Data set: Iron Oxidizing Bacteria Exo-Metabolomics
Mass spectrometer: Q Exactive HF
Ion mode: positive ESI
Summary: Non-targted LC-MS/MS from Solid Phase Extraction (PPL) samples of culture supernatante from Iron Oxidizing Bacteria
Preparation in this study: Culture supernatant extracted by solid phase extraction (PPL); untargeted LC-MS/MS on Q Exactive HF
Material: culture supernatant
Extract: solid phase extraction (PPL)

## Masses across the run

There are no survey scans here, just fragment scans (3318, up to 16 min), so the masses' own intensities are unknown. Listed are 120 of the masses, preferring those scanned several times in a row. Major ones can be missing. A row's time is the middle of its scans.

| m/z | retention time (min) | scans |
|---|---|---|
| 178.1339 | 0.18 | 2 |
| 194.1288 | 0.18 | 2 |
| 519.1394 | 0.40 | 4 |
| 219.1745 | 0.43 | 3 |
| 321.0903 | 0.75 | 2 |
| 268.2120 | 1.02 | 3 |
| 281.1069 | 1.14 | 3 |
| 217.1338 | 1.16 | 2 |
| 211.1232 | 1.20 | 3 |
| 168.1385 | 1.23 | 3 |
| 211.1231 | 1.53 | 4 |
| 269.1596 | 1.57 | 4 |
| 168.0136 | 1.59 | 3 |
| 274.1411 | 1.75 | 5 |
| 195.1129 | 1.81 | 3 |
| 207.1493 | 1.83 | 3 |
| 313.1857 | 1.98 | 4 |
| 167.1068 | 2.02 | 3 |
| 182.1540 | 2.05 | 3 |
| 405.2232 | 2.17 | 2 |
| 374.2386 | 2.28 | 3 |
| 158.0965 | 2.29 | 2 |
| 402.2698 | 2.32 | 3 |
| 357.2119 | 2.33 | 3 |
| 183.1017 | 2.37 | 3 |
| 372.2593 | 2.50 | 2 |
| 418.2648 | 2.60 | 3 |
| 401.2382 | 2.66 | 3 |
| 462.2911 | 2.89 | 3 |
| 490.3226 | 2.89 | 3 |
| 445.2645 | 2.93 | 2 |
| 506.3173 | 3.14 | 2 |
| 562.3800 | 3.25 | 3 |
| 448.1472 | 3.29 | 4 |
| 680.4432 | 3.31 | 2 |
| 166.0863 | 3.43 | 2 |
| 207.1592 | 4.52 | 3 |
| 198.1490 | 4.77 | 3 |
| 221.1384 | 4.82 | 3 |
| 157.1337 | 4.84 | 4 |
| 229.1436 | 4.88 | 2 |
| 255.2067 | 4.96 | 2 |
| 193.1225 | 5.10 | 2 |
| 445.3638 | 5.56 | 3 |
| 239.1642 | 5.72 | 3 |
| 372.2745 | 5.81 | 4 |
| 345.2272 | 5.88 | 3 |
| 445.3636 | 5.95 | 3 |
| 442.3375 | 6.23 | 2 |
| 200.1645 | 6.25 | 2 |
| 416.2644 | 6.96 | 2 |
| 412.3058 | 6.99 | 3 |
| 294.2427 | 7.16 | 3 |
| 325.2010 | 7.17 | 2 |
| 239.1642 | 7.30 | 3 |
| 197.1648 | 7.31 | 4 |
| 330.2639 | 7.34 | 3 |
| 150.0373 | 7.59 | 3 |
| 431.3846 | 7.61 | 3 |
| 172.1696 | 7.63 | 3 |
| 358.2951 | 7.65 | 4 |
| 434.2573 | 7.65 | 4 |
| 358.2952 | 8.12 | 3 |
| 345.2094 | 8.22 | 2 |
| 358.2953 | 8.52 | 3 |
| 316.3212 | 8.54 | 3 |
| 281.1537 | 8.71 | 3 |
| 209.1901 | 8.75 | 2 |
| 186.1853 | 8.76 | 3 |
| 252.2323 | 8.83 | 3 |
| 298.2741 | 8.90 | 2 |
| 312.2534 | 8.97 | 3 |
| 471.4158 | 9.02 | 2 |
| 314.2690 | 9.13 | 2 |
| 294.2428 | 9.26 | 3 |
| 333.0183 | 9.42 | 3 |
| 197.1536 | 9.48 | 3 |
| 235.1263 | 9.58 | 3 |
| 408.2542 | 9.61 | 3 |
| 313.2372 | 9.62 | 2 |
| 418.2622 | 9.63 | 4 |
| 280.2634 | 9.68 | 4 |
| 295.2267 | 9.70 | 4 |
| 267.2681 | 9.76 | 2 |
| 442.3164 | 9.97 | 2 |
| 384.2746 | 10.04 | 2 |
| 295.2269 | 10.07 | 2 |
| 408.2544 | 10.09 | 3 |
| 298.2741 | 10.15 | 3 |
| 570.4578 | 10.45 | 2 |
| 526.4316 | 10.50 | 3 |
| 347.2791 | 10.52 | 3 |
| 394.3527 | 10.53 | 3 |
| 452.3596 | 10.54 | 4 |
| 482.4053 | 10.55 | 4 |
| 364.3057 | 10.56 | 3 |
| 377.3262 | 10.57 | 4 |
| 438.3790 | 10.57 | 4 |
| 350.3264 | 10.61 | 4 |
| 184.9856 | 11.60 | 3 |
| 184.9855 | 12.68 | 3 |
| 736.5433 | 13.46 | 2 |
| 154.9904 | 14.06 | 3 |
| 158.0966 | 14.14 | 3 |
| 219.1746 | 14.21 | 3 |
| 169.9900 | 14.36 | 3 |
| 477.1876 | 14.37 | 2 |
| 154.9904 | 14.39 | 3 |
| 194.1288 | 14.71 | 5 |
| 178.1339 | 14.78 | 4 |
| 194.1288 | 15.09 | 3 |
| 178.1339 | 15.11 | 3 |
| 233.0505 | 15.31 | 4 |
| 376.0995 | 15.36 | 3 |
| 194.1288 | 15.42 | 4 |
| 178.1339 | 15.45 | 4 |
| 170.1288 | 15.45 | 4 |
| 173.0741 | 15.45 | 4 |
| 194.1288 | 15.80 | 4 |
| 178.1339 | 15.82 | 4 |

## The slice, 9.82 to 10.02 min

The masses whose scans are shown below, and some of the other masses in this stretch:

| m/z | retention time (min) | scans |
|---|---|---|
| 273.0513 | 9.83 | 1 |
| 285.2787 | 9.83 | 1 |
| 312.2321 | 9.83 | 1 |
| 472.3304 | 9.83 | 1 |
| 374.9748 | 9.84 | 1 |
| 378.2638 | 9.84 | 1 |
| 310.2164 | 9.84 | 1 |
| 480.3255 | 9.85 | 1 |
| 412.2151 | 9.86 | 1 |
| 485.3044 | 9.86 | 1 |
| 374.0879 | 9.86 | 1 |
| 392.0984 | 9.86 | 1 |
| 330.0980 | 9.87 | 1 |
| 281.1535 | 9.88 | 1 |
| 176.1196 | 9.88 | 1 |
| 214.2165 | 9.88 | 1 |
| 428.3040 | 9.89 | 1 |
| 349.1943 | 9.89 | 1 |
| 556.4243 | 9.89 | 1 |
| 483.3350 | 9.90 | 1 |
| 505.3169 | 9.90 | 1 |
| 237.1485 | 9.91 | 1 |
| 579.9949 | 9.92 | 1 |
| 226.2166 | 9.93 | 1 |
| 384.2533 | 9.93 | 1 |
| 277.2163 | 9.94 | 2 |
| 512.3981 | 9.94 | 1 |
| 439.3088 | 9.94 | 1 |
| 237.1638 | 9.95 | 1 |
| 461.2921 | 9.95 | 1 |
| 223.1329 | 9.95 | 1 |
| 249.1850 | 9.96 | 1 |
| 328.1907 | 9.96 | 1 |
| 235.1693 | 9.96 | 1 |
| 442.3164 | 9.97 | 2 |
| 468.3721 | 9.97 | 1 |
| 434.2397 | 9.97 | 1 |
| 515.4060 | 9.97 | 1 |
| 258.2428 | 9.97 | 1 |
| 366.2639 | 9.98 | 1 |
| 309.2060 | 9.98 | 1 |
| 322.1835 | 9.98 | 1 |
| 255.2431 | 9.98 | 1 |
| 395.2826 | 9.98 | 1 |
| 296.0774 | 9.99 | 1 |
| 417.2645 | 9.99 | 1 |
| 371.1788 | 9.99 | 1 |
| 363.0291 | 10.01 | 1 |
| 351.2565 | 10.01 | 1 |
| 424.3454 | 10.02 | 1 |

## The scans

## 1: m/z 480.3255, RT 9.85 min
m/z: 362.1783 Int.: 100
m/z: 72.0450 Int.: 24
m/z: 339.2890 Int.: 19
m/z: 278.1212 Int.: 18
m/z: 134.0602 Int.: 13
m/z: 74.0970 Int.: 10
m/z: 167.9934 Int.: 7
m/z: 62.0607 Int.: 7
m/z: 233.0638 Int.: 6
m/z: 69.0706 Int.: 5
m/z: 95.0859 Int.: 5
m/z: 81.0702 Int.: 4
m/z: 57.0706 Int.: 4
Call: Low-mass fragments fit 74.0970 C4H12N+, 72.0450 C3H6NO+, 69.0706 C5H9+, 62.0607 C2H8NO+. No formula scored well. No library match.

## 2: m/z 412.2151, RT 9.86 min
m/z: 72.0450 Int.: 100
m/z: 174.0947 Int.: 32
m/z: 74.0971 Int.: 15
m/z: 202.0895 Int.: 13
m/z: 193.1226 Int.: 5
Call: Low-mass fragments fit 74.0971 C4H12N+, 72.0450 C3H6NO+. No formula scored well. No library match.

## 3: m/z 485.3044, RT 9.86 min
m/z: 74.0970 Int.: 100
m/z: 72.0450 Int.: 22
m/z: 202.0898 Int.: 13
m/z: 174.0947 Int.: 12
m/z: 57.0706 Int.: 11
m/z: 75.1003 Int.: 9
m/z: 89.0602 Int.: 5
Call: Ranked ion formulas (unconfirmed): C25H45N2O5S+, score 0.75. If C25H45N2O5S+: fragments: 202.0898 C9H16NO2S+, 174.0947 C8H16NOS+, 74.0970 C4H12N+, 72.0450 C3H6NO+, 57.0706 C4H9+. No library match.

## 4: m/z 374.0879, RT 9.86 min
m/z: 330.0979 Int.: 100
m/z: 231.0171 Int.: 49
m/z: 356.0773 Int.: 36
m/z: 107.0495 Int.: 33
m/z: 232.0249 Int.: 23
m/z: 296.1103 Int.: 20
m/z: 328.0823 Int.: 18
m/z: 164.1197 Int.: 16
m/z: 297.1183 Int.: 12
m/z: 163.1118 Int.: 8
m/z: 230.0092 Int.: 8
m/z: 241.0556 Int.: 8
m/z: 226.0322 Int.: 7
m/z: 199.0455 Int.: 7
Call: Formula C18H15NO8 ([M+H]+), rings plus double bonds: 12. No structure assigned.
Fragment ions:
- 356.0773 C18H14NO7+
- 330.0979 C17H16NO6+
- 328.0823 C17H14NO6+
- 232.0249 C11H6NO5+
- 107.0495 C7H7O+

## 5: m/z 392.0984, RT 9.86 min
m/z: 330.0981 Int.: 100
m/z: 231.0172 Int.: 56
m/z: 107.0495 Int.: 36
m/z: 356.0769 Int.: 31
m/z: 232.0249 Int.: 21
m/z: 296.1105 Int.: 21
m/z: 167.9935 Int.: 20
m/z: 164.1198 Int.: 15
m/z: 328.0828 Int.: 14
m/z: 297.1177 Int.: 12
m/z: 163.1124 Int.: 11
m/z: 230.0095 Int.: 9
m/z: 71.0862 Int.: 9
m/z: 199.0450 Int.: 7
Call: Losses from the precursor: CH2O2 + H2O to 328.0828. Low-mass fragments fit 163.1124 C11H15O+, 107.0495 C7H7O+, 71.0862 C5H11+. Ranked ion formulas (unconfirmed): C18H18NO9+, score 0.41; C13H23NNaO9S+, score 0.12. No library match.

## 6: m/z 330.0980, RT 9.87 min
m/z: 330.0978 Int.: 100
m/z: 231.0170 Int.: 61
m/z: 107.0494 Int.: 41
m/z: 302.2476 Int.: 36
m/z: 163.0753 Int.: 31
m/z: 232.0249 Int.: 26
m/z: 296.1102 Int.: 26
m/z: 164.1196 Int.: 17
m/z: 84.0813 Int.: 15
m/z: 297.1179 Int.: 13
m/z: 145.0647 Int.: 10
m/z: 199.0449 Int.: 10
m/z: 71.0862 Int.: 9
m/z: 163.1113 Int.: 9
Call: Losses from the precursor: H2S to 296.1102. Low-mass fragments fit 107.0494 C7H7O+, 84.0813 C5H10N+, 71.0862 C5H11+. Possible markers: 84.0813 (lysine or pipecolate immonium). No formula scored well. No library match.

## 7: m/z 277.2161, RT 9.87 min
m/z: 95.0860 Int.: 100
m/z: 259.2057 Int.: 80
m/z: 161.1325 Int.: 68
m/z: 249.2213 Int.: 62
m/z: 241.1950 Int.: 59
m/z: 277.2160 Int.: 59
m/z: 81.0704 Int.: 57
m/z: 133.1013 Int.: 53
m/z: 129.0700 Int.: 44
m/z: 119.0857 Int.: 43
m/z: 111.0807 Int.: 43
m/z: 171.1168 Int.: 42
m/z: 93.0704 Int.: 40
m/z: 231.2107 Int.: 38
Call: The ion is C18H29O2+.
Fragment ions:
- 277.2160 precursor
- 259.2057 C18H27O+
- 249.2213 C17H29O+
- 241.1950 C18H25+
- 231.2107 C17H27+
- 161.1325 C12H17+
- 133.1013 C10H13+
- 129.0700 C10H9+
- 119.0857 C9H11+
- 111.0807 C7H11O+
- 95.0860 C7H11+
- 93.0704 C7H9+
- 81.0704 C6H9+

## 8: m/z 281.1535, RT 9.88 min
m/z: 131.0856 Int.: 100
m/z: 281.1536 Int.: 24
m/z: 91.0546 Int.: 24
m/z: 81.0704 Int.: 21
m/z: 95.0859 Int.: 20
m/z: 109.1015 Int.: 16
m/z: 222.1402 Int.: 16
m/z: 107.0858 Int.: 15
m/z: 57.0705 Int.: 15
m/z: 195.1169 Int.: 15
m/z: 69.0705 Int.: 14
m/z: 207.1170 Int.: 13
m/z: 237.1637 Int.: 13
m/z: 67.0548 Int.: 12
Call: The ion is C19H21O2+.
Fragment ions:
- 281.1536 precursor
- 237.1637 C18H21+
- 222.1402 C17H18+•
- 207.1170 C16H15+
- 195.1169 C15H15+
- 131.0856 C10H11+
- 109.1015 C8H13+
- 107.0858 C8H11+
- 95.0859 C7H11+
- 91.0546 C7H7+
- 81.0704 C6H9+
- 69.0705 C5H9+
- 67.0548 C5H7+
- 57.0705 C4H9+

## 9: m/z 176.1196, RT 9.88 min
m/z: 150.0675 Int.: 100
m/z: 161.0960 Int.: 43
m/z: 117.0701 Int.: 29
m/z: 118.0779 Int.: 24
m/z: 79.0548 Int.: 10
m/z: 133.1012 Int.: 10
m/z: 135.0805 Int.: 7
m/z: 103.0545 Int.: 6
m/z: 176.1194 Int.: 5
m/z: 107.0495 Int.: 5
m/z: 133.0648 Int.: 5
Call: Low-mass fragments fit 135.0805 C9H11O+, 133.1012 C10H13+, 117.0701 C9H9+, 103.0545 C8H7+, 79.0548 C6H7+. No formula scored well. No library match.

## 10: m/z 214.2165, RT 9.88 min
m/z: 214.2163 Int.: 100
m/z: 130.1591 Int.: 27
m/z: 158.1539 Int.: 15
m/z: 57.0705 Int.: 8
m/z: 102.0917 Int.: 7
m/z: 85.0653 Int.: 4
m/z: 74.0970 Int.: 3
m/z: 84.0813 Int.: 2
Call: C13H28NO+; most likely C13H27NO as [M+H]+. No structure assigned.
Fragment ions:
- 214.2163 precursor
- 158.1539 C9H20NO+
- 130.1591 C8H20N+
- 102.0917 C5H12NO+
- 85.0653 C5H9O+
- 84.0813 C5H10N+
- 74.0970 C4H12N+
- 57.0705 C4H9+
Structure candidates for C13H27NO [M+H]+, most likely first:
- 17% N,N-dibutylpentanamide, CCCCC(=O)N(CCCC)CCCC
- 83% none of these

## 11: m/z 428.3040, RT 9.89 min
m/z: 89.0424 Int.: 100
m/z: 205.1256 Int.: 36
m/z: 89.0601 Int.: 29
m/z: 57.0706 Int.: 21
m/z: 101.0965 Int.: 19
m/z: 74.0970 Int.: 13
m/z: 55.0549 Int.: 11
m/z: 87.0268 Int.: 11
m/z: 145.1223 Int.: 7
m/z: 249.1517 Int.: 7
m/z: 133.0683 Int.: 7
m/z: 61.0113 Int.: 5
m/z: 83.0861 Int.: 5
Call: Low-mass fragments fit 145.1223 C8H17O2+, 101.0965 C6H13O+, 89.0601 C4H9O2+, 74.0970 C4H12N+. Possible markers: 89.0601 (polyethylene glycol unit). No formula scored well. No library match.

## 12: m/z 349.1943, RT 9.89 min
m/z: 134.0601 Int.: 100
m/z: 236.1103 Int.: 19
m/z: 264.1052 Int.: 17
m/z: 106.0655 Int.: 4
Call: Low-mass fragments fit 134.0601 C8H8NO+. Ranked ion formulas (unconfirmed): C19H29N2O2S+, score 0.13. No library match.

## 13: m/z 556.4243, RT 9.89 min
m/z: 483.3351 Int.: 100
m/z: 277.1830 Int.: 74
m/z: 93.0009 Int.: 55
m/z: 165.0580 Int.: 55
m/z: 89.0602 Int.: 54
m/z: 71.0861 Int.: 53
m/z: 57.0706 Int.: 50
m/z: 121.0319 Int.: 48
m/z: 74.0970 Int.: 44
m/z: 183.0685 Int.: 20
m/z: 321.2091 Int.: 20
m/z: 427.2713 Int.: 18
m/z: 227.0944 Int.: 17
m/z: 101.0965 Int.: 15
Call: Low-mass fragments fit 101.0965 C6H13O+, 89.0602 C4H9O2+, 74.0970 C4H12N+, 71.0861 C5H11+. Possible markers: 89.0602 (polyethylene glycol unit). No formula scored well. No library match.

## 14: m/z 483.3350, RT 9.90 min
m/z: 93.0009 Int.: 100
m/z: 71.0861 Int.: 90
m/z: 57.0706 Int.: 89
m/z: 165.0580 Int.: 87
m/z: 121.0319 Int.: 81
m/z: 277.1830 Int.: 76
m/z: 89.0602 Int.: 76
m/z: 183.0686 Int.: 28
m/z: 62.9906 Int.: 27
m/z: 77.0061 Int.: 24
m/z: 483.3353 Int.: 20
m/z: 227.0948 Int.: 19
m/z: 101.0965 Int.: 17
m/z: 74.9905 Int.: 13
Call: Low-mass fragments fit 101.0965 C6H13O+, 89.0602 C4H9O2+, 71.0861 C5H11+, 57.0706 C4H9+. Possible markers: 89.0602 (polyethylene glycol unit). Ranked ion formulas (unconfirmed): C24H51O7S+, score 0.09. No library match.

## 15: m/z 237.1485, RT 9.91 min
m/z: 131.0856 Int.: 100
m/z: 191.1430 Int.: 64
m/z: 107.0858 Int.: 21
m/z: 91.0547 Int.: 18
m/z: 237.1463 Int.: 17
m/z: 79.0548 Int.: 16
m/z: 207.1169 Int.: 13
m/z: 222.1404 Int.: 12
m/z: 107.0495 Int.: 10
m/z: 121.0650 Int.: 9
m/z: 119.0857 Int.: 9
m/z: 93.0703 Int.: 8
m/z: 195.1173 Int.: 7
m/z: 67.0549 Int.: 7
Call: C14H21O3+; most likely C14H20O3 as [M+H]+. No structure assigned.
Fragment ions:
- 191.1430 C13H19O+
- 131.0856 C10H11+
- 121.0650 C8H9O+
- 119.0857 C9H11+
- 107.0858 C8H11+
- 107.0495 C7H7O+
- 93.0703 C7H9+
- 91.0547 C7H7+
- 79.0548 C6H7+
- 67.0549 C5H7+

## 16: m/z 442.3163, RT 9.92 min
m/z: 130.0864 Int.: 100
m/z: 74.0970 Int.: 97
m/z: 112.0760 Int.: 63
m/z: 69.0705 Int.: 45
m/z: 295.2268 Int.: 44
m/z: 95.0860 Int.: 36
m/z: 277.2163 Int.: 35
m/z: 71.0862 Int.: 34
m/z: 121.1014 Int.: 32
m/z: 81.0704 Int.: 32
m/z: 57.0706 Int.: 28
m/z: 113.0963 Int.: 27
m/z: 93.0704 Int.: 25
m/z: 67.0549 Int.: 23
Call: Tentative composition C24H44NO6+.
Fragment ions:
- 295.2268 C18H31O3+
- 277.2163 C18H29O2+
- 130.0864 C6H12NO2+
- 121.1014 C9H13+
- 113.0963 C7H13O+
- 112.0760 C6H10NO+
- 95.0860 C7H11+
- 93.0704 C7H9+
- 81.0704 C6H9+
- 74.0970 C4H12N+
- 71.0862 C5H11+
- 69.0705 C5H9+
- 67.0549 C5H7+
- 57.0706 C4H9+

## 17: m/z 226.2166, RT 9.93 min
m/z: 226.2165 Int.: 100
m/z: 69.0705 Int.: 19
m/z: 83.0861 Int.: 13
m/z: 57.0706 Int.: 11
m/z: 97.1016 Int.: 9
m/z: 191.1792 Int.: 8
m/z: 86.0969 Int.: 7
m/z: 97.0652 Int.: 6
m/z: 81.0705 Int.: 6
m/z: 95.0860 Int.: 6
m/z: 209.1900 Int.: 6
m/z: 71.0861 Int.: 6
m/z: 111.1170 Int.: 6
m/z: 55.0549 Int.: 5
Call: Level 3: related to FA 18:1 amide, with -C4H8 (-56.0626 Da). That gives C14H27NO ([M+H]+). Reads as C4H8 fewer (shorter chain). The formula is firmer than the structure.
Fragment ions:
- 226.2165 precursor
- 209.1900 C14H25O+
- 191.1792 C14H23+
- 111.1170 C8H15+
- 97.1016 C7H13+
- 97.0652 C6H9O+
- 95.0860 C7H11+
- 86.0969 C5H12N+
- 83.0861 C6H11+
- 81.0705 C6H9+
- 71.0861 C5H11+
- 69.0705 C5H9+
- 57.0706 C4H9+
- 55.0549 C4H7+

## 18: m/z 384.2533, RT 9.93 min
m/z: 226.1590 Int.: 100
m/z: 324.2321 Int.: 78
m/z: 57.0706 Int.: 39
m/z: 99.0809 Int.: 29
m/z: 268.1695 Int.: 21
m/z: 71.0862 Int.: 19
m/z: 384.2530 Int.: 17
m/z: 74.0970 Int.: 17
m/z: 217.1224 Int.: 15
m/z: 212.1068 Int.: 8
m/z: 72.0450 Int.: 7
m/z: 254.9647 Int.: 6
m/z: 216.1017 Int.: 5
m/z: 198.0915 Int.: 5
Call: C24H34NO3+; most likely C24H33NO3 as [M+H]+. No structure assigned.
Fragment ions:
- 384.2530 precursor
- 268.1695 C18H22NO+
- 226.1590 C16H20N+
- 217.1224 C14H17O2+
- 216.1017 C13H14NO2+
- 212.1068 C14H14NO+
- 198.0915 C13H12NO+
- 99.0809 C6H11O+
- 74.0970 C4H12N+
- 72.0450 C3H6NO+
- 71.0862 C5H11+
- 57.0706 C4H9+

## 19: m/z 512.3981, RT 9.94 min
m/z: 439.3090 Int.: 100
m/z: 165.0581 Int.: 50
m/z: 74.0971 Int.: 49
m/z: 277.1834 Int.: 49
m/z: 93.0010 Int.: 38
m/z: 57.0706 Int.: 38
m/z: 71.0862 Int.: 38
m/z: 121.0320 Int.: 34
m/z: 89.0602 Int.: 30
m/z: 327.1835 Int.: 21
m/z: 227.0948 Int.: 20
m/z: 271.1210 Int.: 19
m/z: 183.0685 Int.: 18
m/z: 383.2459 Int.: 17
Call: Low-mass fragments fit 89.0602 C4H9O2+, 74.0971 C4H12N+, 71.0862 C5H11+. Possible markers: 89.0602 (polyethylene glycol unit). No formula scored well. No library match.

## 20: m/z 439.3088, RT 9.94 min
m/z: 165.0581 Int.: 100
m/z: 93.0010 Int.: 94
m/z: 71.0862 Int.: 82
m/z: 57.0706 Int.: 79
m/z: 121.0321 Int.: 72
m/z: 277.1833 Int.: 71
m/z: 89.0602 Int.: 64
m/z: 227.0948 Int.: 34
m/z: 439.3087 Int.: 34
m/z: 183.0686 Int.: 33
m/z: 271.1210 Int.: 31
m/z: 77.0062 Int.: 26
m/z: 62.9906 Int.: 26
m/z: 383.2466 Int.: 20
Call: Losses from the precursor: C4H8 to 383.2466. Low-mass fragments fit 89.0602 C4H9O2+, 71.0862 C5H11+. Possible markers: 89.0602 (polyethylene glycol unit). Ranked ion formulas (unconfirmed): C22H47O6S+, score 0.12. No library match.

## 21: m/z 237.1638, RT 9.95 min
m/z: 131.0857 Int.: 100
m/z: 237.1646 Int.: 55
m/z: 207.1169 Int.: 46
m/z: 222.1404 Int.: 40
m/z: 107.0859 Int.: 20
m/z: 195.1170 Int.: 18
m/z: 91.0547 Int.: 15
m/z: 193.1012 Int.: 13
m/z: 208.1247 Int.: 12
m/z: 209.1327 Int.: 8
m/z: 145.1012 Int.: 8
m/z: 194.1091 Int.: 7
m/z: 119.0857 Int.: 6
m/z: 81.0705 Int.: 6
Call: The ion is C18H21+.
Fragment ions:
- 237.1646 precursor
- 222.1404 C17H18+•
- 209.1327 C16H17+
- 208.1247 C16H16+•
- 207.1169 C16H15+
- 195.1170 C15H15+
- 193.1012 C15H13+
- 145.1012 C11H13+
- 131.0857 C10H11+
- 119.0857 C9H11+
- 107.0859 C8H11+
- 91.0547 C7H7+
- 81.0705 C6H9+

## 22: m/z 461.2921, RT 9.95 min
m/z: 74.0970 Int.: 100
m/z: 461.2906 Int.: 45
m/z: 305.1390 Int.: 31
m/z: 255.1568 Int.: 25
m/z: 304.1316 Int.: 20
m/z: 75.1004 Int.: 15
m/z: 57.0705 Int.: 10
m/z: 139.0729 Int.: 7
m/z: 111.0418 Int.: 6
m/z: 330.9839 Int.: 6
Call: Low-mass fragments fit 74.0970 C4H12N+, 57.0705 C4H9+. No formula scored well. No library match.

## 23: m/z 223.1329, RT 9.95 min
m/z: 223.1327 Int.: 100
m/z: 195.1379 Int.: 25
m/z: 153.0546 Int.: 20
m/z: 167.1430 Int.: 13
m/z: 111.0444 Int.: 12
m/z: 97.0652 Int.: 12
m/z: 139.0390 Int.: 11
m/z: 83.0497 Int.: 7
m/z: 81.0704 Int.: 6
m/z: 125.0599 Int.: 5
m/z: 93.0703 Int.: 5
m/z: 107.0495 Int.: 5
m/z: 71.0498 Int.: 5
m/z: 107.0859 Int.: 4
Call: The ion is C13H19O3+.
Fragment ions:
- 223.1327 precursor
- 195.1379 C12H19O2+
- 167.1430 C11H19O+
- 153.0546 C8H9O3+
- 139.0390 C7H7O3+
- 125.0599 C7H9O2+
- 111.0444 C6H7O2+
- 107.0859 C8H11+
- 107.0495 C7H7O+
- 97.0652 C6H9O+
- 93.0703 C7H9+
- 83.0497 C5H7O+
- 81.0704 C6H9+
- 71.0498 C4H7O+

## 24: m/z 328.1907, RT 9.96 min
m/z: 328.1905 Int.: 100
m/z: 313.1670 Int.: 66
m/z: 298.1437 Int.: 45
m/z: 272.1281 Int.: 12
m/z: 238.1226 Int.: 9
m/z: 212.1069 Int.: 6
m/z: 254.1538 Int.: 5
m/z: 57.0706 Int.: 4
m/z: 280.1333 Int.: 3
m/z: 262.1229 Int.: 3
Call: The ion is C20H26NO3+.

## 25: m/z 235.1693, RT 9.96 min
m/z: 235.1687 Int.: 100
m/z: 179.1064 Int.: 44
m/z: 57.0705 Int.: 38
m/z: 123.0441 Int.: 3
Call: [M+H]+ of C15H22O2, probably 3,5-Ditert-butyl-4-hydroxybenzaldehyde, CC(C)(C)c1cc(C=O)cc(C(C)(C)C)c1O.
Fragment ions:
- 235.1687 precursor
- 179.1064 C11H15O2+ (piece *c1cc(C=O)cc(C(C)(C)C)c1O)
- 123.0441 C7H7O2+
- 57.0705 C4H9+ (piece *C(C)(C)C)
Structure candidates for C15H22O2 [M+H]+, most likely first:
- 88% 3,5-Ditert-butyl-4-hydroxybenzaldehyde, CC(C)(C)c1cc(C=O)cc(C(C)(C)C)c1O
- 6% 3,5-Di-tert-butylsalicylaldehyde, CC(C)(C)c1cc(C=O)c(O)c(C(C)(C)C)c1
- 6% none of these

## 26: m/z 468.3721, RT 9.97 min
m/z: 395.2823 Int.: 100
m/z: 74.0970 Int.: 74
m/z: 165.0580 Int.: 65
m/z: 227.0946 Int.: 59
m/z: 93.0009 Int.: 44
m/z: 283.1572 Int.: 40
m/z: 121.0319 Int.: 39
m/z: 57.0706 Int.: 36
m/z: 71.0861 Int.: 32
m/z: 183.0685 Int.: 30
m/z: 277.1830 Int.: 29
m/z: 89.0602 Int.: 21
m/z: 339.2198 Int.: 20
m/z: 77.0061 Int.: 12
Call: Low-mass fragments fit 89.0602 C4H9O2+, 74.0970 C4H12N+, 71.0861 C5H11+, 57.0706 C4H9+. Possible markers: 89.0602 (polyethylene glycol unit). No formula scored well. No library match.

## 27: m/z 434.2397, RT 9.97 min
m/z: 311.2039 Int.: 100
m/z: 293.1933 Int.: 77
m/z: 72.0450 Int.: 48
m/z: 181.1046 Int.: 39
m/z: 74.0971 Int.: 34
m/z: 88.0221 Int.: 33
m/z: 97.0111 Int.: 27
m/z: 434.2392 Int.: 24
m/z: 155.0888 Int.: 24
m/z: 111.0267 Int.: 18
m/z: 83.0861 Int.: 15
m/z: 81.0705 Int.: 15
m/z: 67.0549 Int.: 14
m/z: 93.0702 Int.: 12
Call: Tentative composition C21H40NO4S2+.
Fragment ions:
- 434.2392 precursor
- 311.2039 C18H31O2S+
- 181.1046 C11H17S+
- 155.0888 C9H15S+
- 111.0267 C6H7S+
- 97.0111 C5H5S+
- 93.0702 C7H9+
- 88.0221 C3H6NS+
- 83.0861 C6H11+
- 81.0705 C6H9+
- 74.0971 C4H12N+
- 72.0450 C3H6NO+
- 67.0549 C5H7+

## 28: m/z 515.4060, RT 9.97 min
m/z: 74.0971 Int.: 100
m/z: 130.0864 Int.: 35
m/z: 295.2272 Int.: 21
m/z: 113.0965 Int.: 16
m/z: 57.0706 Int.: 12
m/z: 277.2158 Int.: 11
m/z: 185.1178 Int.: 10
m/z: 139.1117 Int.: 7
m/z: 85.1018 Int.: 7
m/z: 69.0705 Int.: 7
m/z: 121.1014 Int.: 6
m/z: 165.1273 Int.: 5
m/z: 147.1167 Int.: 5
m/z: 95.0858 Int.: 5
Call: Low-mass fragments fit 139.1117 C9H15O+, 130.0864 C6H12NO2+, 121.1014 C9H13+, 113.0965 C7H13O+, 85.1018 C6H13+, 74.0971 C4H12N+, 69.0705 C5H9+. Ranked ion formulas (unconfirmed): C28H55N2O6+, score 0.35. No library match.

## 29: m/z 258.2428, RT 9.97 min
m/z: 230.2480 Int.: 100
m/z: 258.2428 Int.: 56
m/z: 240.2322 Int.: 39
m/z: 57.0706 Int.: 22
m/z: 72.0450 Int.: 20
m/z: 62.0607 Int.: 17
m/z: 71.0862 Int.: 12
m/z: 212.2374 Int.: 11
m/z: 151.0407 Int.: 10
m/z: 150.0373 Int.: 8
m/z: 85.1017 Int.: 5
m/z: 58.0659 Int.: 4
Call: C15H32NO2+; most likely C15H31NO2 as [M+H]+. No structure assigned. Likely class: Carboxylic acids and derivatives.
Fragment ions:
- 258.2428 precursor
- 240.2322 C15H30NO+
- 230.2480 C14H32NO+
- 212.2374 C14H30N+
- 85.1017 C6H13+
- 72.0450 C3H6NO+
- 71.0862 C5H11+
- 62.0607 C2H8NO+
- 58.0659 C3H8N+
- 57.0706 C4H9+
Structure candidates for C15H31NO2 [M+H]+, most likely first:
- 20% CCCCCCCCCCCCN(C=O)CCO (in silico)
- 80% none of these

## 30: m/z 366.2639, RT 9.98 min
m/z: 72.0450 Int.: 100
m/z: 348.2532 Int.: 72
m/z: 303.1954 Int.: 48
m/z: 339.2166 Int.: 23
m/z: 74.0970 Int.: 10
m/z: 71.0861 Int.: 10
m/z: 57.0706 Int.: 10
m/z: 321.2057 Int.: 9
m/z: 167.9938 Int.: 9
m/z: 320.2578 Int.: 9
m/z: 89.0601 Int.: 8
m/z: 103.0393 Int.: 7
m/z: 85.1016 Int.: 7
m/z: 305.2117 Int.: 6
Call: The ion is C21H36NO4+.

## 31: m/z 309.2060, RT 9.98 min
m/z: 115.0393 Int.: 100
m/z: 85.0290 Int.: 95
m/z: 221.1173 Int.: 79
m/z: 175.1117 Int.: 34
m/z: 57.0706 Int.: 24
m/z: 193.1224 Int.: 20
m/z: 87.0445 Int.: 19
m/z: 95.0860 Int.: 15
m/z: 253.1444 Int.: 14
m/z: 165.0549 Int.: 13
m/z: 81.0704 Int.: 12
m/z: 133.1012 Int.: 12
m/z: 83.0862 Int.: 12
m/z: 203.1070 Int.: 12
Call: The ion is C18H29O4+.
Fragment ions:
- 253.1444 C14H21O4+
- 221.1173 C13H17O3+
- 193.1224 C12H17O2+
- 175.1117 C12H15O+
- 165.0549 C9H9O3+
- 133.1012 C10H13+
- 115.0393 C5H7O3+
- 95.0860 C7H11+
- 87.0445 C4H7O2+
- 85.0290 C4H5O2+
- 83.0862 C6H11+
- 81.0704 C6H9+
- 57.0706 C4H9+

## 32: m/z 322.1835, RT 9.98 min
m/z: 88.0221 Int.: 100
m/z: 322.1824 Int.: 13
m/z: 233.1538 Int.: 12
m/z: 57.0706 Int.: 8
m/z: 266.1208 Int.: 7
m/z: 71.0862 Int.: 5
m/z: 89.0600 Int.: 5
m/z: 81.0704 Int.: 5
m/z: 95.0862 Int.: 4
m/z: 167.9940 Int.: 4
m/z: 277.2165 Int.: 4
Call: C18H28NO2S+; most likely C18H27NO2S as [M+H]+. No structure assigned.
Fragment ions:
- 322.1824 precursor
- 233.1538 C15H21O2+
- 95.0862 C7H11+
- 88.0221 C3H6NS+
- 81.0704 C6H9+
- 71.0862 C5H11+
- 57.0706 C4H9+

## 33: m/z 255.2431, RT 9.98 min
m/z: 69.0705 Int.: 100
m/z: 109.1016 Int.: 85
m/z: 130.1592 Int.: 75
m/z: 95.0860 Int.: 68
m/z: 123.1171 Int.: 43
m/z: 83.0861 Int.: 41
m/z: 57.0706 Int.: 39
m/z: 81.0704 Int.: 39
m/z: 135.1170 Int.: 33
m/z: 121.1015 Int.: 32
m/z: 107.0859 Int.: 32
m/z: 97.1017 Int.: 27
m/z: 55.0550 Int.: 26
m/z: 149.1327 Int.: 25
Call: C15H31N2O+; most likely C15H30N2O as [M+H]+. No structure assigned.
Fragment ions:
- 135.1170 C10H15+
- 130.1592 C8H20N+
- 123.1171 C9H15+
- 121.1015 C9H13+
- 109.1016 C8H13+
- 107.0859 C8H11+
- 97.1017 C7H13+
- 95.0860 C7H11+
- 83.0861 C6H11+
- 81.0704 C6H9+
- 69.0705 C5H9+
- 57.0706 C4H9+
- 55.0550 C4H7+

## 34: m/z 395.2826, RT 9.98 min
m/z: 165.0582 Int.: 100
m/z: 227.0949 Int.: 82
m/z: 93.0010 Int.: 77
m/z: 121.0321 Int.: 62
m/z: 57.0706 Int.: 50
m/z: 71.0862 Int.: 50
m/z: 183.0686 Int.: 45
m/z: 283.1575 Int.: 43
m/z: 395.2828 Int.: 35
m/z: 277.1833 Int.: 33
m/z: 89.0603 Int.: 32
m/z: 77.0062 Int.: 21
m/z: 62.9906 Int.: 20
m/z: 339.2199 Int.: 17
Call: Losses from the precursor: C4H8 to 339.2199. Low-mass fragments fit 89.0603 C4H9O2+, 71.0862 C5H11+. Possible markers: 89.0603 (polyethylene glycol unit). Ranked ion formulas (unconfirmed): C20H43O5S+, score 0.24. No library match.

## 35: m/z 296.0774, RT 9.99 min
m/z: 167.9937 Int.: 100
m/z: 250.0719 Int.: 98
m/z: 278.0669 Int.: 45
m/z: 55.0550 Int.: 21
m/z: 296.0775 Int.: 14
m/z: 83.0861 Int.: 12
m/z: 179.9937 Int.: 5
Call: Losses from the precursor: H2O to 278.0669, CH2O2 to 250.0719. Ranked ion formulas (unconfirmed): C13H14NO7+, score 0.78; C14H18NO2S2+, score 0.21. If right, neutral C13H13NO7, [M+H]+. If C13H14NO7+: assigned product ions: 278.0669 C13H12NO6+, 250.0719 C12H12NO5+, 55.0550 C4H7+. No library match.

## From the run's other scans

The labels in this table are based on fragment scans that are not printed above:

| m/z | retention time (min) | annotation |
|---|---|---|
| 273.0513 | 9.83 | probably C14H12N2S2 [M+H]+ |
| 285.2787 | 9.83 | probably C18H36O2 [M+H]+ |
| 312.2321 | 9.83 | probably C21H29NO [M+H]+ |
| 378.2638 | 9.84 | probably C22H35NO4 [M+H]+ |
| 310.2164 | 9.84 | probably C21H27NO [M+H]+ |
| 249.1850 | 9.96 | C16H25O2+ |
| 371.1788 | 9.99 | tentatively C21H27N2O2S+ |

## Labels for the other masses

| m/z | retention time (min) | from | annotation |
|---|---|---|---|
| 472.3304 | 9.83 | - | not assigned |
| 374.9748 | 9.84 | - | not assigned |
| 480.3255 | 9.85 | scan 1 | not assigned |
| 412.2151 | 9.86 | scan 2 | not assigned |
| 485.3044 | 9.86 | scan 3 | not assigned |
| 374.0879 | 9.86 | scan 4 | probably C18H15NO8 [M+H]+ |
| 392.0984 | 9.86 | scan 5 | not assigned |
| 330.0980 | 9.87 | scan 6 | not assigned |
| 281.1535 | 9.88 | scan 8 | C19H21O2+ |
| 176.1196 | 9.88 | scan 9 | not assigned |
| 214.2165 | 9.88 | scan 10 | probably C13H27NO [M+H]+ |
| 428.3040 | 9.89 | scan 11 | not assigned |
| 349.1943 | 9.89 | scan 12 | not assigned |
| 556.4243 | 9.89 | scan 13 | not assigned |
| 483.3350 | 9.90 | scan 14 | not assigned |
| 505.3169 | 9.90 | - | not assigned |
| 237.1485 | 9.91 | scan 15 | probably C14H20O3 [M+H]+ |
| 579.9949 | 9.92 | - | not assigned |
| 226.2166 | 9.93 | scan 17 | probably C14H27NO [M+H]+ |
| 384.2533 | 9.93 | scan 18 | probably C24H33NO3 [M+H]+ |
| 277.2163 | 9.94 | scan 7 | C18H29O2+ |
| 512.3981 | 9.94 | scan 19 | not assigned |
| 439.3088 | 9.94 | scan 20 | not assigned |
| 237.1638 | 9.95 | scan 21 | C18H21+ |
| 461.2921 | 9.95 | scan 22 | not assigned |
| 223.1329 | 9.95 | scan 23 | C13H19O3+ |
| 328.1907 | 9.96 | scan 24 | probably C20H26NO3+ |
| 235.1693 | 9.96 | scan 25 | likely 3,5-Ditert-butyl-4-hydroxybenzaldehyde, C15H22O2 [M+H]+, usually a lab contaminant |
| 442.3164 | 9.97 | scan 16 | tentatively C24H44NO6+ |
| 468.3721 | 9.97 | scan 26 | not assigned |
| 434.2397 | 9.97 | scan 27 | tentatively C21H40NO4S2+ |
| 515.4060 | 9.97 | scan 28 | not assigned |
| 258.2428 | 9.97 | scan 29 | probably C15H31NO2 [M+H]+ |
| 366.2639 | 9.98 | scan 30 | probably C21H36NO4+ |
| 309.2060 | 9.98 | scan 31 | C18H29O4+ |
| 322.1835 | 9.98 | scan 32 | probably C18H27NO2S [M+H]+ |
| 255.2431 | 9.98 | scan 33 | probably C15H30N2O [M+H]+ |
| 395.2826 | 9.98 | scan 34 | not assigned |
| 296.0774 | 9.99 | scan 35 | not assigned |
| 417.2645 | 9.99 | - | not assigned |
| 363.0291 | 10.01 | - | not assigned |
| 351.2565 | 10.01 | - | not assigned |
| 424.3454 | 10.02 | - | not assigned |